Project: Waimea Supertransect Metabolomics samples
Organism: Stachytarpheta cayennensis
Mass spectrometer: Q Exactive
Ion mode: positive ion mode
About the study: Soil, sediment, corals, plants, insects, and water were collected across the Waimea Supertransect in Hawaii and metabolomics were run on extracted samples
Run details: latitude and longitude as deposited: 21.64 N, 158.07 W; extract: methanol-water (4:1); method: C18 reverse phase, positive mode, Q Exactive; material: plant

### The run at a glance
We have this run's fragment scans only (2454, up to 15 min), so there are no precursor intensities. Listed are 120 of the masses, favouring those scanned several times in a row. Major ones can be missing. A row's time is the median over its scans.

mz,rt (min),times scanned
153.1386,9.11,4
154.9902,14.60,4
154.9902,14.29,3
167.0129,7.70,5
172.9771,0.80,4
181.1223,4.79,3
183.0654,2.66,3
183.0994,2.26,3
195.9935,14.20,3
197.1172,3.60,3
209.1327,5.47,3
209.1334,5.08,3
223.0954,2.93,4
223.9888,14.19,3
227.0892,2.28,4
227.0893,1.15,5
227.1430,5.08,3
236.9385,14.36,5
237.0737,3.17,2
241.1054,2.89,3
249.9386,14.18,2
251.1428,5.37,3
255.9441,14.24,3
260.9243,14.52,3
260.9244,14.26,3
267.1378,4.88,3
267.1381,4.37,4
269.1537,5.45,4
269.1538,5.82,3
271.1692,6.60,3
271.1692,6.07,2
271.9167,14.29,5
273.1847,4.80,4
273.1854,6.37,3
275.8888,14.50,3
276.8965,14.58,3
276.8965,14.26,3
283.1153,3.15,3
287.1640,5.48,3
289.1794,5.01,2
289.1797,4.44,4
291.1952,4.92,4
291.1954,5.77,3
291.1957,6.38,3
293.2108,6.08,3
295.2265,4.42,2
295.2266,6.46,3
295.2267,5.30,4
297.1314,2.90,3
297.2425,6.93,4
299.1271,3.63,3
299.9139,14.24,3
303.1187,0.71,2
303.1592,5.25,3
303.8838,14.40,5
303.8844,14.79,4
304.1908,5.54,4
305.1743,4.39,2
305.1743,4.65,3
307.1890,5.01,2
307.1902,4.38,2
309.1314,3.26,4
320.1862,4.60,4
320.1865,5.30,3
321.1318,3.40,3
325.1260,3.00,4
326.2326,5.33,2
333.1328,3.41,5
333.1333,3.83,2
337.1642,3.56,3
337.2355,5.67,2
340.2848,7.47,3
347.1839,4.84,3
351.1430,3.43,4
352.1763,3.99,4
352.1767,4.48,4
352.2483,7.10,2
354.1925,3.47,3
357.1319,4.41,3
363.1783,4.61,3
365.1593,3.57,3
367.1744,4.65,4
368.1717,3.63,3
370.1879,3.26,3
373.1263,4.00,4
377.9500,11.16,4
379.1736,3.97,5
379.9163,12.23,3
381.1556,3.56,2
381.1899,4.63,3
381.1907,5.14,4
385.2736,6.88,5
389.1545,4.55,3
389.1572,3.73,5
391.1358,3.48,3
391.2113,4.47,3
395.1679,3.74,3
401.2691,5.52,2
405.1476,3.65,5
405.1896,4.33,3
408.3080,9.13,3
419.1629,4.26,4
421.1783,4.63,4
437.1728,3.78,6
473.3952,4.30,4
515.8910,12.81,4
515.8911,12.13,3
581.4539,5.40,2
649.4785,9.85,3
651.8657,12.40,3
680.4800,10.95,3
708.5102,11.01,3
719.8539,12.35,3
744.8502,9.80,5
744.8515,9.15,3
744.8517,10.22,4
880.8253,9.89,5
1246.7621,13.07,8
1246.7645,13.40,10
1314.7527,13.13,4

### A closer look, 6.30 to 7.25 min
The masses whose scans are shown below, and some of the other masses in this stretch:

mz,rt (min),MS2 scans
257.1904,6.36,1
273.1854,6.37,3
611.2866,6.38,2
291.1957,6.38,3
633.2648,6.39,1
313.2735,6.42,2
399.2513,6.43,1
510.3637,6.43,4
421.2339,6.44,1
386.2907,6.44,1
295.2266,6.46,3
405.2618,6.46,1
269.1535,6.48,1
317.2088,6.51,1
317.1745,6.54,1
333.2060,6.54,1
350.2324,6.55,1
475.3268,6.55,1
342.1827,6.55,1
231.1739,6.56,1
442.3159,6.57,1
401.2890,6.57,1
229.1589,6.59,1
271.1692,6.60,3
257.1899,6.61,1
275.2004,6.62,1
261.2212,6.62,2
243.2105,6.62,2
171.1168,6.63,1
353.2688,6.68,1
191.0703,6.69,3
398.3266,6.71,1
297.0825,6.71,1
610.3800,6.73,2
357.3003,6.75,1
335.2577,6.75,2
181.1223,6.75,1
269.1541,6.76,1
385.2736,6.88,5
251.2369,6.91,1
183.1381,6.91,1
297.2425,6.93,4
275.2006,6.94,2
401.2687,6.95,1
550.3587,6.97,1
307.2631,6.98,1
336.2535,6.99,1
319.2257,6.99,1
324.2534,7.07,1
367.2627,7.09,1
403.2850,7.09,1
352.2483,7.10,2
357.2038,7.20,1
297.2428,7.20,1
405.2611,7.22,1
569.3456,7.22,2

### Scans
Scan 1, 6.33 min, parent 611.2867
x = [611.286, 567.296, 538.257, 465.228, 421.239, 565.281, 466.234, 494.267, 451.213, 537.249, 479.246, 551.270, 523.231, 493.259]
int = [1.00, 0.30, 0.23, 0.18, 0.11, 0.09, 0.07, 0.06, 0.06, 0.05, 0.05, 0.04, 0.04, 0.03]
Ion C35H39N4O6+, likely [M+H]+ of C35H38N4O6; structure open. Class: Tetrapyrroles and derivatives.
Structure candidates for C35H38N4O6 [M+H]+, most likely first: CCC1=C(C)C2=NC1=CC1=NC(=C(CC(=O)OC)C3=NC(=CC4=NC(=C2)C(CC)=C4C)C(C)C3CCC(=O)O)C(C(=O)O)=C1C (in silico): 0.06 | CCC1c2cc3[nH]c4c(c3C)C(=O)C(C(=O)O)c4c3nc(cc4[nH]c(cc(n2)C1C)c(C(C)=O)c4C)C(C)C3CCC(=O)OC: 0.06 | not listed: 0.88
Fragment ions: 611.286 precursor | 567.296 C34H39N4O4+ (CO2 lost) | 565.281 C34H37N4O4+ (CH2O2 lost) | 538.257 C32H34N4O4+• | 537.249 C32H33N4O4+ (C3H6O2 lost) | 479.246 C30H31N4O2+

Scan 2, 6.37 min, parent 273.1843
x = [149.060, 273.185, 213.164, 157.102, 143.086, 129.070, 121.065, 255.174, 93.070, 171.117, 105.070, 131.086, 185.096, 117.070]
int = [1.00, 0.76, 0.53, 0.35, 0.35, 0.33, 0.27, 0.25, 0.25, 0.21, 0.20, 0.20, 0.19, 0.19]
The ion is C18H25O2+.
Fragment ions: 273.185 precursor | 255.174 C18H23O+ (H2O lost) | 213.164 C16H21+ (C2H4O2 lost) | 185.096 C13H13O+ (C5H12O lost) | 171.117 C13H15+ | 157.102 C12H13+ | 149.060 C9H9O2+ | 143.086 C11H11+ | 131.086 C10H11+ | 129.070 C10H9+ | 121.065 C8H9O+ | 117.070 C9H9+ | 105.070 C8H9+ | 93.070 C7H9+

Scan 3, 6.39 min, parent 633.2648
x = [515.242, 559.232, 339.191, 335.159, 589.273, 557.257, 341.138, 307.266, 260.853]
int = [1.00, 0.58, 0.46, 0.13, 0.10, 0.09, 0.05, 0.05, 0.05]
Tentative composition C35H38N4NaO6+.
Fragment ions: 559.232 C32H32N4NaO4+ (C3H6O2 lost) | 557.257 C35H33N4O3+ | 339.191 C15H28N2NaO5+ | 335.159 C15H24N2NaO5+

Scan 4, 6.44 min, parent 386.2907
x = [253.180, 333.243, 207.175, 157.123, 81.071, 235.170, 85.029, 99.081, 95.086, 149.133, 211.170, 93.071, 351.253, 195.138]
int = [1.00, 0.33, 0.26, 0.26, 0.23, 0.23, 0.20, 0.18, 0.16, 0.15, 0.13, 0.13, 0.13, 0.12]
Tentative composition C21H40NO5+.
Fragment ions: 351.253 C21H35O4+ (H2O + NH3 lost) | 333.243 C21H33O3+ (2 H2O + NH3 lost) | 253.180 C15H25O3+ | 211.170 C13H23O2+ | 207.175 C14H23O+ | 195.138 C12H19O2+ | 157.123 C9H17O2+ | 149.133 C11H17+ | 99.081 C6H11O+ | 95.086 C7H11+ | 93.071 C7H9+ | 85.029 C4H5O2+ | 81.071 C6H9+

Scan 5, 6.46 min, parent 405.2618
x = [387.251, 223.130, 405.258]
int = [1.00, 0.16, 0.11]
Ion C22H38NaO5+, likely [M+Na]+ of C22H38O5; structure open. Class: Fatty Acyls.
Fragment ions: 405.258 precursor | 387.251 C22H36NaO4+ (H2O lost) | 223.130 C11H20NaO3+

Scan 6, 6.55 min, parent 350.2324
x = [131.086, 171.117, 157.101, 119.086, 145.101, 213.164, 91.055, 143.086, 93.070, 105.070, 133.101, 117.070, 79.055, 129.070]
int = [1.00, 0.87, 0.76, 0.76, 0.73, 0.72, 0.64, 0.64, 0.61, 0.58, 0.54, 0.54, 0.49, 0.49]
The ion is C20H32NO4+.
Fragment ions: 213.164 C16H21+ | 171.117 C13H15+ | 157.101 C12H13+ | 145.101 C11H13+ | 143.086 C11H11+ | 133.101 C10H13+ | 131.086 C10H11+ | 129.070 C10H9+ | 119.086 C9H11+ | 117.070 C9H9+ | 105.070 C8H9+ | 93.070 C7H9+ | 91.055 C7H7+ | 79.055 C6H7+

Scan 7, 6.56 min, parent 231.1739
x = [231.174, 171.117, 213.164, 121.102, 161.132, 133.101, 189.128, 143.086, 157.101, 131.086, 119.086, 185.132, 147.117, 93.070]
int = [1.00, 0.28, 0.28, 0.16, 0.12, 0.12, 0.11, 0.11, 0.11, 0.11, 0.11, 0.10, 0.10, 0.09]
The ion is C16H23O+.
Fragment ions: 231.174 precursor | 213.164 C16H21+ (H2O lost) | 189.128 C13H17O+ (C3H6 lost) | 185.132 C14H17+ (C2H6O lost) | 171.117 C13H15+ (C3H8O lost) | 161.132 C12H17+ (C4H6O lost) | 157.101 C12H13+ (C4H10O lost) | 147.117 C11H15+ (C5H8O lost) | 143.086 C11H11+ (C5H12O lost) | 133.101 C10H13+ (C6H10O lost) | 131.086 C10H11+ | 121.102 C9H13+ | 119.086 C9H11+ | 93.070 C7H9+

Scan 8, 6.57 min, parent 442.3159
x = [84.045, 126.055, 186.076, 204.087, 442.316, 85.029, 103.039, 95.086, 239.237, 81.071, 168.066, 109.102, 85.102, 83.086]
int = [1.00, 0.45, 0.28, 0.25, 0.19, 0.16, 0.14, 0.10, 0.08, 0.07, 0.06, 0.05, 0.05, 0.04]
The ion is C24H44NO6+.
Structure candidates, most likely first: CCCCCCCCCCCCCCCC(=O)N(C(C)=O)C1C(O)OC(CO)C(O)C1O as [M+H-H2O]+ (in silico): 0.10 | CCCCCCCCCCCCCCCC(=O)OCC(O)COC(=O)C1CCC(=O)N1 as [M+H]+: 0.03 | not listed: 0.87
Fragment ions: 442.316 precursor | 239.237 C16H31O+ | 204.087 C8H14NO5+ | 186.076 C8H12NO4+ | 168.066 C8H10NO3+ | 126.055 C6H8NO2+ | 109.102 C8H13+ | 103.039 C4H7O3+ | 95.086 C7H11+ | 85.102 C6H13+ | 85.029 C4H5O2+ | 84.045 C4H6NO+ | 83.086 C6H11+ | 81.071 C6H9+

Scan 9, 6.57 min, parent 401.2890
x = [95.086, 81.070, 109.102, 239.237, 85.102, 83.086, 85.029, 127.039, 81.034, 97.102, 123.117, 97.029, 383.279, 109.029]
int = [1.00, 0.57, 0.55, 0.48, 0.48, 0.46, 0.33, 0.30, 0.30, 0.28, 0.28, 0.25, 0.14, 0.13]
The ion is C22H41O6+.
Fragment ions: 383.279 C22H39O5+ (H2O lost) | 239.237 C16H31O+ | 127.039 C6H7O3+ | 123.117 C9H15+ | 109.102 C8H13+ | 109.029 C6H5O2+ | 97.102 C7H13+ | 97.029 C5H5O2+ | 95.086 C7H11+ | 85.102 C6H13+ | 85.029 C4H5O2+ | 83.086 C6H11+ | 81.070 C6H9+ | 81.034 C5H5O+

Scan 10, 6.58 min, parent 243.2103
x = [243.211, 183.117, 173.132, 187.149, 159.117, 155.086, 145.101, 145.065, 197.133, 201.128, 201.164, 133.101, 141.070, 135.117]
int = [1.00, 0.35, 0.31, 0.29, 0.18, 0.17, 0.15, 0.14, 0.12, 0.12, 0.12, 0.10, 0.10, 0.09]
Tentative composition C18H27+.
Fragment ions: 243.211 precursor | 201.164 C15H21+ (C3H6 lost) | 187.149 C14H19+ (C4H8 lost) | 173.132 C13H17+ (C5H10 lost) | 159.117 C12H15+ (C6H12 lost) | 145.101 C11H13+ (C7H14 lost) | 135.117 C10H15+ | 133.101 C10H13+

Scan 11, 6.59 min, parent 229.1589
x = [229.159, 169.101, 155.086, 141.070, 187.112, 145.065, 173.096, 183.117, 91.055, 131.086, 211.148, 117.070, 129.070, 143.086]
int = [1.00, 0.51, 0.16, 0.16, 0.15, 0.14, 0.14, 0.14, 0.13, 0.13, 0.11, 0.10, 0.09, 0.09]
The ion is C16H21O+.
Fragment ions: 229.159 precursor | 211.148 C16H19+ (H2O lost) | 187.112 C13H15O+ (C3H6 lost) | 183.117 C14H15+ (C2H6O lost) | 173.096 C12H13O+ (C4H8 lost) | 169.101 C13H13+ (C3H8O lost) | 155.086 C12H11+ (C4H10O lost) | 145.065 C10H9O+ (C6H12 lost) | 143.086 C11H11+ (C5H10O lost) | 141.070 C11H9+ (C5H12O lost) | 131.086 C10H11+ (C6H10O lost) | 129.070 C10H9+ | 117.070 C9H9+ | 91.055 C7H7+

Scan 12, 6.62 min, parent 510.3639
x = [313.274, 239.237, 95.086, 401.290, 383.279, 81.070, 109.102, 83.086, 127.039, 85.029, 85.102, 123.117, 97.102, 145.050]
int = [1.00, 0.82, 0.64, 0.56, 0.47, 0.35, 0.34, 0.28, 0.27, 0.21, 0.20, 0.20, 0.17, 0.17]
Ion C25H52NO9+, likely [M+NH4]+ of C25H48O9; structure open.
Structure candidates for C25H48O9 [M+NH4]+, most likely first: CCCCCCCCCCCCCCCC(=O)OCC1OC(OCC(O)CO)C(O)C(O)C1O: 0.19 | not listed: 0.81
Fragment ions: 401.290 C22H41O6+ | 383.279 C22H39O5+ | 313.274 C19H37O3+ | 239.237 C16H31O+ | 145.050 C6H9O4+ | 127.039 C6H7O3+ | 123.117 C9H15+ | 109.102 C8H13+ | 97.102 C7H13+ | 95.086 C7H11+ | 85.102 C6H13+ | 85.029 C4H5O2+ | 83.086 C6H11+ | 81.070 C6H9+

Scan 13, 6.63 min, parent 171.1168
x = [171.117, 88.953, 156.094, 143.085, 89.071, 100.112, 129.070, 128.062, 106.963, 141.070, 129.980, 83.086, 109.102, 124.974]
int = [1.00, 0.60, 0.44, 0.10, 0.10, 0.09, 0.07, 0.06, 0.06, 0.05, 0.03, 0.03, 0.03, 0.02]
The ion is C13H15+.

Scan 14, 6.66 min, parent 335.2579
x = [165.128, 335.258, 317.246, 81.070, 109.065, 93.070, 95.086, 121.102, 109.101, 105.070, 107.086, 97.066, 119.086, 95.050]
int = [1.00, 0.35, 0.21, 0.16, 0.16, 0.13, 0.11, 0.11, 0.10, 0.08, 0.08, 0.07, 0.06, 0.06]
The ion is C21H35O3+.
Fragment ions: 335.258 precursor | 165.128 C11H17O+ | 121.102 C9H13+ | 119.086 C9H11+ | 109.101 C8H13+ | 109.065 C7H9O+ | 107.086 C8H11+ | 105.070 C8H9+ | 97.066 C6H9O+ | 95.086 C7H11+ | 95.050 C6H7O+ | 93.070 C7H9+ | 81.070 C6H9+

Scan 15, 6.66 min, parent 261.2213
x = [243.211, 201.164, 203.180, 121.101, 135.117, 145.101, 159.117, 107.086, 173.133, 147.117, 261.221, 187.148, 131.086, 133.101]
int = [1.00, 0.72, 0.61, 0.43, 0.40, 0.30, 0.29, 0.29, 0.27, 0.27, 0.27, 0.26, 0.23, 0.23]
The ion is C18H29O+.
Fragment ions: 261.221 precursor | 243.211 C18H27+ (H2O lost) | 203.180 C15H23+ (C3H6O lost) | 201.164 C15H21+ (C3H8O lost) | 187.148 C14H19+ (C4H10O lost) | 173.133 C13H17+ (C5H12O lost) | 159.117 C12H15+ | 147.117 C11H15+ | 145.101 C11H13+ | 135.117 C10H15+ | 133.101 C10H13+ | 131.086 C10H11+ | 121.101 C9H13+ | 107.086 C8H11+

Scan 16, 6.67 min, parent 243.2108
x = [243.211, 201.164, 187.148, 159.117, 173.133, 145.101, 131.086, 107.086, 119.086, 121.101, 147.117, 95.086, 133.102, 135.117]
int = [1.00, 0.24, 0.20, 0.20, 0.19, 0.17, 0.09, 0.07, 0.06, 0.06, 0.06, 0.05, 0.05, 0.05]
The ion is C18H27+.
Fragment ions: 243.211 precursor | 201.164 C15H21+ (C3H6 lost) | 187.148 C14H19+ (C4H8 lost) | 173.133 C13H17+ (C5H10 lost) | 159.117 C12H15+ (C6H12 lost) | 147.117 C11H15+ (C7H12 lost) | 145.101 C11H13+ (C7H14 lost) | 135.117 C10H15+ | 133.102 C10H13+ | 131.086 C10H11+ | 121.101 C9H13+ | 119.086 C9H11+ | 107.086 C8H11+ | 95.086 C7H11+

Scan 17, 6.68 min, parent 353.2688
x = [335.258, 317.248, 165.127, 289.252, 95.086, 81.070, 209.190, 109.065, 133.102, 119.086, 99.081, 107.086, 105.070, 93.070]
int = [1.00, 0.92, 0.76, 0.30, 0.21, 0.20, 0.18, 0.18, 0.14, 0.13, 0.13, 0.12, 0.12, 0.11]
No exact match. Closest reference: FA 18:2;O ([M+H]+ 297.2424), shifted by +56.0262 (+C3H4O). 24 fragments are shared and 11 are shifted. That gives C21H36O4 ([M+H]+). The link is tentative.
Fragment ions: 335.258 C21H35O3+ (H2O lost) | 317.248 C21H33O2+ (2 H2O lost) | 289.252 C20H33O+ (CH2O2 + H2O lost) | 165.127 C11H17O+ | 133.102 C10H13+ | 119.086 C9H11+ | 107.086 C8H11+ | 105.070 C8H9+ | 99.081 C6H11O+ | 95.086 C7H11+ | 93.070 C7H9+ | 81.070 C6H9+

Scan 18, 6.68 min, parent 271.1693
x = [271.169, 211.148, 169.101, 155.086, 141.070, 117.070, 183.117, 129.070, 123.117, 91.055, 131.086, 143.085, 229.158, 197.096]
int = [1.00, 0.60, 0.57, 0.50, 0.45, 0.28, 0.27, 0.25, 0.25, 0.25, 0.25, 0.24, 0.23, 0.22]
The ion is C18H23O2+.
Fragment ions: 271.169 precursor | 229.158 C16H21O+ (C2H2O lost) | 211.148 C16H19+ (C2H4O2 lost) | 197.096 C14H13O+ (C4H10O lost) | 183.117 C14H15+ (C4H8O2 lost) | 169.101 C13H13+ | 155.086 C12H11+ | 143.085 C11H11+ | 141.070 C11H9+ | 131.086 C10H11+ | 129.070 C10H9+ | 123.117 C9H15+ | 117.070 C9H9+ | 91.055 C7H7+

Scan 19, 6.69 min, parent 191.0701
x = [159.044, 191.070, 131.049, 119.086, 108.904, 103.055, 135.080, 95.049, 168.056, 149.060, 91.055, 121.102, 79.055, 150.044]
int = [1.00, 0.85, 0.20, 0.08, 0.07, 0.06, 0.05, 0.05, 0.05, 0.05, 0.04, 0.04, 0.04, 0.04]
The ion is C11H11O3+.
Fragment ions: 191.070 precursor | 159.044 C10H7O2+ (CH4O lost) | 149.060 C9H9O2+ (C2H2O lost) | 135.080 C9H11O+ (C2O2 lost) | 131.049 C9H7O+ (C2H4O2 lost) | 119.086 C9H11+ (C2O3 lost) | 103.055 C8H7+ (C3H4O3 lost) | 95.049 C6H7O+ (C5H4O2 lost) | 91.055 C7H7+

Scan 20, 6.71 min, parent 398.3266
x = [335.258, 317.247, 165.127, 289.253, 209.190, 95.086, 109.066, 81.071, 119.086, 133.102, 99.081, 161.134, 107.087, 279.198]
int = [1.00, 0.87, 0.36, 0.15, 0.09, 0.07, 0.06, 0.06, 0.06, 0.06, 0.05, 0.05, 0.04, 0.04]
The ion is C23H44NO4+.
Fragment ions: 335.258 C21H35O3+ | 317.247 C21H33O2+ | 289.253 C20H33O+ | 209.190 C14H25O+ | 165.127 C11H17O+ | 161.134 C12H17+ | 133.102 C10H13+ | 119.086 C9H11+ | 109.066 C7H9O+ | 107.087 C8H11+ | 99.081 C6H11O+ | 95.086 C7H11+ | 81.071 C6H9+

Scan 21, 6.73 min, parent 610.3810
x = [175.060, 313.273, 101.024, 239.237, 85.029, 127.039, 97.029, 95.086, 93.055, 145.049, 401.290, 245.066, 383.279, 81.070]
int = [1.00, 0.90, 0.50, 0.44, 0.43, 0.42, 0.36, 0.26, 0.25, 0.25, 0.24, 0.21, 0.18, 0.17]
Tentative composition C30H52N5O8+. The call may need more than this one scan.
Fragment ions: 401.290 C22H41O6+ | 245.066 C10H13O7+ | 239.237 C16H31O+ | 175.060 C7H11O5+ | 145.049 C6H9O4+ | 127.039 C6H7O3+ | 101.024 C4H5O3+ | 97.029 C5H5O2+ | 95.086 C7H11+ | 93.055 C3H9O3+ | 85.029 C4H5O2+ | 81.070 C6H9+

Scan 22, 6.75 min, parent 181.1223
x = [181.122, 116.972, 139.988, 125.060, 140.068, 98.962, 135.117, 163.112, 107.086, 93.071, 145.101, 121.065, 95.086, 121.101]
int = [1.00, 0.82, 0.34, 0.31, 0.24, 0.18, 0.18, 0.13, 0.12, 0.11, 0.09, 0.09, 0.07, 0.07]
Ion C11H17O2+, likely [M+H]+ of C11H16O2; structure open.

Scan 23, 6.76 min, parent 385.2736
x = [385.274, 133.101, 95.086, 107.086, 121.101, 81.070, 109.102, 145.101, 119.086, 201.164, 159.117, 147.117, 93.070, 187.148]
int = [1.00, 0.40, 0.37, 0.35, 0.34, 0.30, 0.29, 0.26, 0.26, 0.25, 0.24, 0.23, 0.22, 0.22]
The ion is C25H37O3+. Class: Prenol lipids.
Fragment ions: 385.274 precursor | 201.164 C15H21+ | 187.148 C14H19+ | 159.117 C12H15+ | 147.117 C11H15+ | 145.101 C11H13+ | 133.101 C10H13+ | 121.101 C9H13+ | 119.086 C9H11+ | 109.102 C8H13+ | 107.086 C8H11+ | 95.086 C7H11+ | 93.070 C7H9+ | 81.070 C6H9+

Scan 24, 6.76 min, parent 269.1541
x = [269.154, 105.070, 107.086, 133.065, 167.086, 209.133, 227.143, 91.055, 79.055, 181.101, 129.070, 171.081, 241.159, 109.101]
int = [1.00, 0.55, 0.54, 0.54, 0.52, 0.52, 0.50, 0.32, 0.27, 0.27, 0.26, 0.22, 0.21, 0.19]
The ion is C18H21O2+.
Fragment ions: 269.154 precursor | 241.159 C17H21O+ (CO lost) | 227.143 C16H19O+ (C2H2O lost) | 209.133 C16H17+ (C2H4O2 lost) | 181.101 C14H13+ (C4H8O2 lost) | 171.081 C12H11O+ (C6H10O lost) | 167.086 C13H11+ | 133.065 C9H9O+ | 129.070 C10H9+ | 109.101 C8H13+ | 107.086 C8H11+ | 105.070 C8H9+ | 91.055 C7H7+ | 79.055 C6H7+

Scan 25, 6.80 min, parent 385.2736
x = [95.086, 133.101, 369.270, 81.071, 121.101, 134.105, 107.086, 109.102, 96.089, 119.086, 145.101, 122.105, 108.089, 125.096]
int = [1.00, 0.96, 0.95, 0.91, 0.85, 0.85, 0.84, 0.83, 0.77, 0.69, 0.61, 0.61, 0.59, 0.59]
The ion is C25H37O3+.
Fragment ions: 145.101 C11H13+ | 133.101 C10H13+ | 125.096 C8H13O+ | 121.101 C9H13+ | 119.086 C9H11+ | 109.102 C8H13+ | 107.086 C8H11+ | 95.086 C7H11+ | 81.071 C6H9+

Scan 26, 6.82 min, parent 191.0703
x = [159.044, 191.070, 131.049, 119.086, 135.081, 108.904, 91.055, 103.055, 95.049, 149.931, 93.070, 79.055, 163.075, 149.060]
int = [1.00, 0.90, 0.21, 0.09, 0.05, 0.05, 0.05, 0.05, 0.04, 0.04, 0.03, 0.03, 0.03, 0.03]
The ion is C11H11O3+.
Fragment ions: 191.070 precursor | 159.044 C10H7O2+ (CH4O lost) | 135.081 C9H11O+ (C2O2 lost) | 131.049 C9H7O+ (C2H4O2 lost) | 119.086 C9H11+ (C2O3 lost) | 103.055 C8H7+ (C3H4O3 lost) | 91.055 C7H7+

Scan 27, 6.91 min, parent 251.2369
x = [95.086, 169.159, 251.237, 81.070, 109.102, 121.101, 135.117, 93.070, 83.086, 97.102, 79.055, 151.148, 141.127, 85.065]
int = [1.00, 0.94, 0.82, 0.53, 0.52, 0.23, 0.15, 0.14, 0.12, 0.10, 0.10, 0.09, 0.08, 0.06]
The ion is C17H31O+. Class: Organooxygen compounds.
Fragment ions: 251.237 precursor | 169.159 C11H21O+ (C6H10 lost) | 151.148 C11H19+ | 141.127 C9H17O+ | 135.117 C10H15+ | 121.101 C9H13+ | 109.102 C8H13+ | 97.102 C7H13+ | 95.086 C7H11+ | 93.070 C7H9+ | 85.065 C5H9O+ | 83.086 C6H11+ | 81.070 C6H9+ | 79.055 C6H7+

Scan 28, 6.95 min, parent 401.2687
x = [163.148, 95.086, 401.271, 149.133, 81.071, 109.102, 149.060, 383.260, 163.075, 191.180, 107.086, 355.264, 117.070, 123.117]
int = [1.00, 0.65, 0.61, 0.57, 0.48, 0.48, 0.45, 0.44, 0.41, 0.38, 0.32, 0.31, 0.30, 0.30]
The ion is C25H37O4+.
Fragment ions: 401.271 precursor | 383.260 C25H35O3+ (H2O lost) | 355.264 C24H35O2+ (CH2O2 lost) | 191.180 C14H23+ | 163.148 C12H19+ | 163.075 C10H11O2+ | 149.133 C11H17+ | 149.060 C9H9O2+ | 123.117 C9H15+ | 117.070 C9H9+ | 109.102 C8H13+ | 107.086 C8H11+ | 95.086 C7H11+ | 81.071 C6H9+

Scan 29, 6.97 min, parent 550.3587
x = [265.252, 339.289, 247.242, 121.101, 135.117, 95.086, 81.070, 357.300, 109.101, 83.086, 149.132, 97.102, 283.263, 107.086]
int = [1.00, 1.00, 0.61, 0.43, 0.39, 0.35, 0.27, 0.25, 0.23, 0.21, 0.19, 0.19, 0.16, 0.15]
Ion C27H52NO10+, likely [M+NH4]+ of C27H48O10; structure open.
Structure candidates for C27H48O10 [M+NH4]+, most likely first: CCCCCCCCC=CCCCCCCCC(=O)OCC(O)COC1OC(C(=O)O)C(O)C(O)C1O (in silico): 0.06 | CCCCCCCCC=CCCCCCCCC(=O)OCC(CO)OC1OC(C(=O)O)C(O)C(O)C1O (in silico): 0.06 | not listed: 0.88
Fragment ions: 357.300 C21H41O4+ | 339.289 C21H39O3+ | 283.263 C18H35O2+ | 265.252 C18H33O+ | 247.242 C18H31+ | 149.132 C11H17+ | 135.117 C10H15+ | 121.101 C9H13+ | 109.101 C8H13+ | 107.086 C8H11+ | 97.102 C7H13+ | 95.086 C7H11+ | 83.086 C6H11+ | 81.070 C6H9+

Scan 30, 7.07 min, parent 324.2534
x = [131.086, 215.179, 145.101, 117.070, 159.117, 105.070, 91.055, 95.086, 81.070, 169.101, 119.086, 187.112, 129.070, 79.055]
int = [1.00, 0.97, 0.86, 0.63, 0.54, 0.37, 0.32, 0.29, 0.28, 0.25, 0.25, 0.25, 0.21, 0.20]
Ion C19H34NO3+, likely [M+NH4]+ of C19H30O3; structure open.
Structure candidates for C19H30O3 [M+NH4]+, most likely first: CC12CC(O)C3C(CCC4CC(O)CCC43C)C1CCC2=O: 0.15 | not listed: 0.85
Fragment ions: 215.179 C16H23+ | 169.101 C13H13+ | 159.117 C12H15+ | 145.101 C11H13+ | 131.086 C10H11+ | 129.070 C10H9+ | 119.086 C9H11+ | 117.070 C9H9+ | 105.070 C8H9+ | 95.086 C7H11+ | 91.055 C7H7+ | 81.070 C6H9+ | 79.055 C6H7+

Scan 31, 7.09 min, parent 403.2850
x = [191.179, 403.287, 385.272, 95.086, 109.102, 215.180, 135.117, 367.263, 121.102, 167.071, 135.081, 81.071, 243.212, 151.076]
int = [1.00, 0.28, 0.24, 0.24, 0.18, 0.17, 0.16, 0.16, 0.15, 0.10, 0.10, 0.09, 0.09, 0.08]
The ion is C25H39O4+.
Fragment ions: 403.287 precursor | 367.263 C25H35O2+ (2 H2O lost) | 243.212 C18H27+ | 215.180 C16H23+ | 191.179 C14H23+ | 167.071 C9H11O3+ | 151.076 C9H11O2+ | 135.117 C10H15+ | 135.081 C9H11O+ | 121.102 C9H13+ | 109.102 C8H13+ | 95.086 C7H11+ | 81.071 C6H9+

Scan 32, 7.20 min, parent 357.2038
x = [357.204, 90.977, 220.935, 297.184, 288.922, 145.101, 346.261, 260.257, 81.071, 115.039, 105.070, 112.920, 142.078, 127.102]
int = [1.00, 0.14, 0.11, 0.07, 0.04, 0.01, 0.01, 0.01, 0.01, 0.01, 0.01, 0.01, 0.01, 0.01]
The ion is C20H30NaO4+. This ion alone may not settle the call.

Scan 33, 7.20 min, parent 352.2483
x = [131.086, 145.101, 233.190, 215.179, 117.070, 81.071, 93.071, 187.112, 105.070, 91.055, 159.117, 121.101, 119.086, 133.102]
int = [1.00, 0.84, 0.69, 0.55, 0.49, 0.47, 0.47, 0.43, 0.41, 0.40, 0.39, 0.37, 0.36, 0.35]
Ion C20H34NO4+, likely [M+NH4]+ of C20H30O4; structure open.
Fragment ions: 233.190 C16H25O+ | 215.179 C16H23+ | 187.112 C13H15O+ | 159.117 C12H15+ | 145.101 C11H13+ | 133.102 C10H13+ | 131.086 C10H11+ | 121.101 C9H13+ | 119.086 C9H11+ | 117.070 C9H9+ | 105.070 C8H9+ | 93.071 C7H9+ | 91.055 C7H7+ | 81.071 C6H9+

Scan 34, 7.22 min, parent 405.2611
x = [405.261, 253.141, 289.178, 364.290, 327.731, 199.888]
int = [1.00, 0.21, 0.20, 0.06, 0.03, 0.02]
Tentative composition C22H38NaO5+.
Fragment ions: 405.261 precursor | 289.178 C16H26NaO3+ | 253.141 C12H22NaO4+

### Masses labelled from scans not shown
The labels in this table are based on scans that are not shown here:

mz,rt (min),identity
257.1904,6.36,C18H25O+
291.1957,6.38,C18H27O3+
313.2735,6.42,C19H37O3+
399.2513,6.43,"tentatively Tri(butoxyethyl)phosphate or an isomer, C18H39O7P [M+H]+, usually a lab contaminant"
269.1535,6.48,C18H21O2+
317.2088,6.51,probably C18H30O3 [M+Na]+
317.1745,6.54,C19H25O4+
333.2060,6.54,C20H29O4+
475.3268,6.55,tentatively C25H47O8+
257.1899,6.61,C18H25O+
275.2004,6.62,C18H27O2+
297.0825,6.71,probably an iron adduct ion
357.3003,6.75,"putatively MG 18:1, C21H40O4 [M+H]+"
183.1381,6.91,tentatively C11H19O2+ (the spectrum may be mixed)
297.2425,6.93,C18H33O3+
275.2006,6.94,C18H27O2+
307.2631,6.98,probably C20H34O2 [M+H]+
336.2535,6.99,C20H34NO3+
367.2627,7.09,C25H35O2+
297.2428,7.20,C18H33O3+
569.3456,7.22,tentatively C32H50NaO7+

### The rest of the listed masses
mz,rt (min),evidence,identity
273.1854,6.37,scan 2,C18H25O2+
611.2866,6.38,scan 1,probably C35H38N4O6 [M+H]+
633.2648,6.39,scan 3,tentatively C35H38N4NaO6+
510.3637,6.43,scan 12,probably C25H48O9 [M+NH4]+
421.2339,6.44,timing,"probably [M+Na]+ of the molecule that gives 399.2513 (tentatively Tri(butoxyethyl)phosphate or an isomer), usually a lab contaminant"
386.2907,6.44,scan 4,tentatively C21H40NO5+
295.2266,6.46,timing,probably [M+H]+ of the molecule that gives 317.2088 (C18H30O3)
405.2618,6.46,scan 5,probably C22H38O5 [M+Na]+
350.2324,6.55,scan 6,C20H32NO4+
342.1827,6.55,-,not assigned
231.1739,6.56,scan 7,C16H23O+
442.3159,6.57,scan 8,C24H44NO6+
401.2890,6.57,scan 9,C22H41O6+
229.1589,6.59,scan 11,C16H21O+
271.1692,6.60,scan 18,C18H23O2+
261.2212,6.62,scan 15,C18H29O+
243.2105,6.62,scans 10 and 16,tentatively C18H27+
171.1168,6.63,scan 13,probably C13H15+
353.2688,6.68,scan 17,probably C21H36O4 [M+H]+
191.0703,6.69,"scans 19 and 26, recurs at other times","C11H11O3+ (perhaps background, or a peak's tail)"
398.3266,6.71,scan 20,C23H44NO4+
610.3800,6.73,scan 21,tentatively C30H52N5O8+
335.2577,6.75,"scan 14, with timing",probably [M+H-H2O]+ of the molecule that gives 353.2688 (C21H36O4)
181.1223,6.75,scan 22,probably C11H16O2 [M+H]+
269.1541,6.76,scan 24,C18H21O2+
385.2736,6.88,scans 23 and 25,C25H37O3+
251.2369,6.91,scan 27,C17H31O+
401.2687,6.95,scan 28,C25H37O4+
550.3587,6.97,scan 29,probably C27H48O10 [M+NH4]+
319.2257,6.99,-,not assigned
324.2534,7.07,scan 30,probably C19H30O3 [M+NH4]+
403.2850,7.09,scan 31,C25H39O4+
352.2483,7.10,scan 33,probably C20H30O4 [M+NH4]+
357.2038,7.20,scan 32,probably C20H30NaO4+
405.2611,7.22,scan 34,tentatively C22H38NaO5+

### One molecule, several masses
- At 6.43 min, 2 masses probably come from one molecule, tentatively Tri(butoxyethyl)phosphate or an isomer (C18H39O7P), usually a lab contaminant: 399.2513 [M+H]+ and 421.2339 [M+Na]+.
- At 6.51 min, 2 masses probably come from one molecule, C18H30O3: 317.2088 [M+Na]+ and 295.2266 [M+H]+.
- At 6.68 min, 2 masses probably come from one molecule, C21H36O4: 353.2688 [M+H]+ and 335.2577 [M+H-H2O]+.